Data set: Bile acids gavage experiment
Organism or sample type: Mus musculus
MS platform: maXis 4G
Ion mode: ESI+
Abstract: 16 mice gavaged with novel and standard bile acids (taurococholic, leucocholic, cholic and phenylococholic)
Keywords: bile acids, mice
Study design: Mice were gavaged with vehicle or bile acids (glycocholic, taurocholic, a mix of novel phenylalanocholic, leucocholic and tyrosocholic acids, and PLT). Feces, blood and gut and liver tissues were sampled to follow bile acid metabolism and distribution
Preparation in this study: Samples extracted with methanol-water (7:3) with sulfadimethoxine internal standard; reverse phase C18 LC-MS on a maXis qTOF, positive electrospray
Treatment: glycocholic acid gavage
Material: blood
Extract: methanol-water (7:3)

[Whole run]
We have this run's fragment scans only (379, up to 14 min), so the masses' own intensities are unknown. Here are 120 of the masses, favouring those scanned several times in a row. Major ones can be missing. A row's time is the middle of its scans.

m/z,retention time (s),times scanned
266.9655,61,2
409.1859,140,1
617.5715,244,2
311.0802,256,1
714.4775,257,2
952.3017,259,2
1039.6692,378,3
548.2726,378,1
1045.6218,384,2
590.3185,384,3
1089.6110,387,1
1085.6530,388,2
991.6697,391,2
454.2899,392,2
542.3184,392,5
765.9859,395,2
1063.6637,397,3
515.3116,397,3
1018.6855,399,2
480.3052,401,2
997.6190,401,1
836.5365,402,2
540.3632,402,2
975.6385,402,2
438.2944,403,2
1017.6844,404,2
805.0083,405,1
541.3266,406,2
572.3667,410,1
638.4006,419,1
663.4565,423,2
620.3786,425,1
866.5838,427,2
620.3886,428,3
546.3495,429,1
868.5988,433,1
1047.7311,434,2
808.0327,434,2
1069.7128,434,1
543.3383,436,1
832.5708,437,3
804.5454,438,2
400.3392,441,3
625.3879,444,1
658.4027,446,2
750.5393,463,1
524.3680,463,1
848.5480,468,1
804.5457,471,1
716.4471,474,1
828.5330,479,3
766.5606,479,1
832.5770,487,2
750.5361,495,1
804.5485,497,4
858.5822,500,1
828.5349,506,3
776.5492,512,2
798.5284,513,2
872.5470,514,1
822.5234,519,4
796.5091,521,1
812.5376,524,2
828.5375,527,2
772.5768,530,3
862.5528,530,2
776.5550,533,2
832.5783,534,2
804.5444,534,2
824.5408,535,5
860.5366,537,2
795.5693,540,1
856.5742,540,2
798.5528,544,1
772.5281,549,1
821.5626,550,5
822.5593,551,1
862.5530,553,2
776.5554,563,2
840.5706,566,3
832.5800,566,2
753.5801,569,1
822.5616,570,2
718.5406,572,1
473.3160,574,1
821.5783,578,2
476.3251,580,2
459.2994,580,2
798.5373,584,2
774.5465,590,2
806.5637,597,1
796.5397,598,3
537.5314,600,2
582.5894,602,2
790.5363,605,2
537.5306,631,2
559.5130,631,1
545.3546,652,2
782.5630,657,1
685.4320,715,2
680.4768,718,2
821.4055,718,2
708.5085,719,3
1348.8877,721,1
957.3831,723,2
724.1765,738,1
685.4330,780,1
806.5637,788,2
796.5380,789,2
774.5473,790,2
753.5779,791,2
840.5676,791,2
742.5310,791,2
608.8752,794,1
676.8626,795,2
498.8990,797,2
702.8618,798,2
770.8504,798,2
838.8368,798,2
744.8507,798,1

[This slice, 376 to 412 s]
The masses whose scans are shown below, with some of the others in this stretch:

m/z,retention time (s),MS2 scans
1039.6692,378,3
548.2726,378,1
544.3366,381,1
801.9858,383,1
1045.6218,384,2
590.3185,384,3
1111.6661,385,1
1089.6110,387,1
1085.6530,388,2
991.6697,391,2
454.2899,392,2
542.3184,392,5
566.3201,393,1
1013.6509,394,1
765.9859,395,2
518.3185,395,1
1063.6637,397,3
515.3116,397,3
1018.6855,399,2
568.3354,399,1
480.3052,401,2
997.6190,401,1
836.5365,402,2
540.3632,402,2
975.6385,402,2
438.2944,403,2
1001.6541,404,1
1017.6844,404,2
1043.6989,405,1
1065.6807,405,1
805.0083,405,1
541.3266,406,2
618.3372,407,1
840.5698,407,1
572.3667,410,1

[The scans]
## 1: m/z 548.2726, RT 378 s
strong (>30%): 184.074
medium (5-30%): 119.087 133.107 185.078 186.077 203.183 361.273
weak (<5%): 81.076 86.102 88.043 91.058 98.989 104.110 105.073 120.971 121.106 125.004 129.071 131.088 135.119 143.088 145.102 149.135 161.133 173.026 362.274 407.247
The ion is C27H44NNaO7P+. Confidence 0.95. Class: Glycerophospholipids. This ion alone may not settle the call.
Peak assignments: 119.087 C9H11+

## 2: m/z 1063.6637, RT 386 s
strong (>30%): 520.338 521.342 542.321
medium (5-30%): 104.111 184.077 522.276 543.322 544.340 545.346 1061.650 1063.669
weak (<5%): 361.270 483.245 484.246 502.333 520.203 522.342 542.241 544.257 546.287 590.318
Tentative composition C52H100N2NaO14P2+. The selected precursor is its M+2 isotope peak.

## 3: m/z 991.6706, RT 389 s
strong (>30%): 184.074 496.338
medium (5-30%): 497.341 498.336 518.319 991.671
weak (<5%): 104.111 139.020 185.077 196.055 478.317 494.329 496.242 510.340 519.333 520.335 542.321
The ion is C48H101N2O14P2+. Confidence 0.98. Class: Glycerophospholipids.

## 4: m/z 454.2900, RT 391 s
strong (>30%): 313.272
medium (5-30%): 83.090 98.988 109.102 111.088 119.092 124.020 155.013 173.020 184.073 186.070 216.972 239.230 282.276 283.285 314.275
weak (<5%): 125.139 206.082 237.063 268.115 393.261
The ion is C21H45NO7P+. Confidence 1.00. Class: Glycerophospholipids.
Peak assignments: 109.102 C8H13+; 173.020 C3H10O6P+; 206.082 C11H12NO3+; 313.272 C19H37O3+

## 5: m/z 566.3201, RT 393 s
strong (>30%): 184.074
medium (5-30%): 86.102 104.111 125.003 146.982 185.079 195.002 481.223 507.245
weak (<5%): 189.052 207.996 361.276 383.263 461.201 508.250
The ion is C28H50NNaO7P+. Confidence 1.00. Class: Glycerophospholipids.
Peak assignments: 146.982 C2H5NaO4P+; 195.002 C3H9NaO6P+

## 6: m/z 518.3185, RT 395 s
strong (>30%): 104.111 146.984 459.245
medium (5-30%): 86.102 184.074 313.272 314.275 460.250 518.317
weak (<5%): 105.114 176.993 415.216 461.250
The ion is C24H50NNaO7P+. A better scan would help confirm this.

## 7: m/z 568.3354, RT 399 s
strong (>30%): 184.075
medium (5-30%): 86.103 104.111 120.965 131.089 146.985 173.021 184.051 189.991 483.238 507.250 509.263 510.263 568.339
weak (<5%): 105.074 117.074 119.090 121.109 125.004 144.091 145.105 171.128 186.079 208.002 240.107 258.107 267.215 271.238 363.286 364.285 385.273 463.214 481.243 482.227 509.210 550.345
Likely the lipid LPC 22:6 (C30H50NO7P, [M+H]+). Confidence 0.75.
Peak assignments: 146.985 C4H4O4P+; 173.021 C3H10O6P+; 189.991 C5H5NO5P+; 509.263 C27H42O7P+ (loss of C3H9N); 510.263 C26H41NO7P+ (loss of C4H10); 568.339 precursor

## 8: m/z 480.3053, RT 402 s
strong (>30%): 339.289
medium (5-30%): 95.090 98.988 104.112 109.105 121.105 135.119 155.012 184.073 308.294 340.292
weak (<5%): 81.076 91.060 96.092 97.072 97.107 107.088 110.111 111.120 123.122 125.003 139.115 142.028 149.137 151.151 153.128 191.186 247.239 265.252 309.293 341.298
The ion is C23H47NO7P+. Confidence 0.97. Class: Glycerophospholipids. A better scan would help confirm this.
Peak assignments: 155.012 C3H8O5P+; 265.252 C18H33O+; 308.294 C20H38NO+; 339.289 C21H39O3+

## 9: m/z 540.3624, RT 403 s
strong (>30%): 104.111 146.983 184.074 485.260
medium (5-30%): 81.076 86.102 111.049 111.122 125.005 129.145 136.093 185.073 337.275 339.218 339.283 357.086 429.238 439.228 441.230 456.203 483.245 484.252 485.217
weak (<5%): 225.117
Tentative composition C26H55NO8P+. Some main peaks are unassigned, so the spectrum may be mixed.

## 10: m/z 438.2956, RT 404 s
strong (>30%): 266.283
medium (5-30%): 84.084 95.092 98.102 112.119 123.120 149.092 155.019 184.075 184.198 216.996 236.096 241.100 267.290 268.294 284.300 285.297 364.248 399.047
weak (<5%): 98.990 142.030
Likely formula C21H44NO6P ([M+H]+, ion C21H45NO6P+). A better scan would help confirm this. Confidence 0.75.
Peak assignments: 266.283 C18H36N+

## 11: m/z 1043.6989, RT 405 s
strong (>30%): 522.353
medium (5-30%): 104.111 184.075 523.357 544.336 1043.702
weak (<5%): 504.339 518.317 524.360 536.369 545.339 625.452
The ion is C52H105N2O14P2+. Some main peaks are unassigned, so the spectrum may be mixed.

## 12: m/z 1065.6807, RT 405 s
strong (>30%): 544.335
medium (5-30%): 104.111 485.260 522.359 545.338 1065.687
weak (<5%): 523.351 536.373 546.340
The ion is C52H104N2NaO14P2+. Some main peaks are unassigned, so the spectrum may be mixed.

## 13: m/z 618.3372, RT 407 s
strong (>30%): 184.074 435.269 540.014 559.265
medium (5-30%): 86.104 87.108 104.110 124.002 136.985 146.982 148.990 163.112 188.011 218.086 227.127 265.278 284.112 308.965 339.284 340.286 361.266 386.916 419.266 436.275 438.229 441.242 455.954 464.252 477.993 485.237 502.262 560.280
Tentative composition C30H53NO10P+. Confidence 0.59. Class: Glycerophospholipids.
Peak assignments: 163.112 C11H15O+; 188.011 C6H7NO4P+; 227.127 C12H19O4+; 284.112 C13H18NO6+; 340.286 C20H38NO3+; 435.269 C25H40O4P+; 438.229 C19H37NO8P+; 441.242 C23H38O6P+; 559.265 C27H44O10P+ (loss of C3H9N)

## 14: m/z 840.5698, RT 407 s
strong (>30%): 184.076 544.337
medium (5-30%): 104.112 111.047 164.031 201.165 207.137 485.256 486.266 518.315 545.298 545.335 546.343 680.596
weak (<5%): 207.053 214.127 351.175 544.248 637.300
A weak lead: PC 36:2;O2, C44H84NO10P, [M+Na]+. This ion alone may not settle the call. Confidence 0.62.
Peak assignments: 164.031 C6H7NNaO3+; 201.165 C15H21+

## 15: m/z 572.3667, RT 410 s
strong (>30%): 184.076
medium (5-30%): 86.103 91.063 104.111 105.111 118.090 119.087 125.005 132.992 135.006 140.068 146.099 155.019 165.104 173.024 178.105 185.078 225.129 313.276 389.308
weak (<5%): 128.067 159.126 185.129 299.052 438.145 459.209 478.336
Likely formula C30H54NO7P ([M+H]+, ion C30H55NO7P+). Confidence 0.82. Class: Glycerophospholipids.
Peak assignments: 119.087 C9H11+; 225.129 C16H17O+; 313.276 C19H37O3+; 389.308 C25H41O3+

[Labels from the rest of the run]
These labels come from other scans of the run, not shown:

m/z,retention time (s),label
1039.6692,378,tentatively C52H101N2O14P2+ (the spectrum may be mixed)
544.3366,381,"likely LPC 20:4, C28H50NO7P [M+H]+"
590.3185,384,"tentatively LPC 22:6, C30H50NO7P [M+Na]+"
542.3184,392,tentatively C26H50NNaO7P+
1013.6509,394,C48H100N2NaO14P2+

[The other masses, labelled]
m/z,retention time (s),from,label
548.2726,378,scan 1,probably C27H44NNaO7P+
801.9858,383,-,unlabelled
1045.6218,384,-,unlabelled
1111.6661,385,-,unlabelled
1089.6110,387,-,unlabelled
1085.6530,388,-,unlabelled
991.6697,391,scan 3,C48H101N2O14P2+
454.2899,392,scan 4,C21H45NO7P+
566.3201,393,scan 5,C28H50NNaO7P+
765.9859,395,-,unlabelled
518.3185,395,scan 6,probably C24H50NNaO7P+
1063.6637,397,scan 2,perhaps an isotope peak of C52H100N2NaO14P2+
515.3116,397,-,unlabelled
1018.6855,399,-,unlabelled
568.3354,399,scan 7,"likely LPC 22:6, C30H50NO7P [M+H]+"
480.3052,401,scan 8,probably C23H47NO7P+
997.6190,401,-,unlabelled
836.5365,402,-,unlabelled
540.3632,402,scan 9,tentatively C26H55NO8P+ (the spectrum may be mixed)
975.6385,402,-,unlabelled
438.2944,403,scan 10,probably C21H44NO6P [M+H]+
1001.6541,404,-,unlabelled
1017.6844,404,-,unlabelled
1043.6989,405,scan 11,probably C52H105N2O14P2+ (the spectrum may be mixed)
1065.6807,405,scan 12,probably C52H104N2NaO14P2+ (the spectrum may be mixed)
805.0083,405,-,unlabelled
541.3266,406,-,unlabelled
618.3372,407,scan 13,tentatively C30H53NO10P+
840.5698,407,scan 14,"tentatively PC 36:2;O2, C44H84NO10P [M+Na]+"
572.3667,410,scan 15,probably C30H54NO7P [M+H]+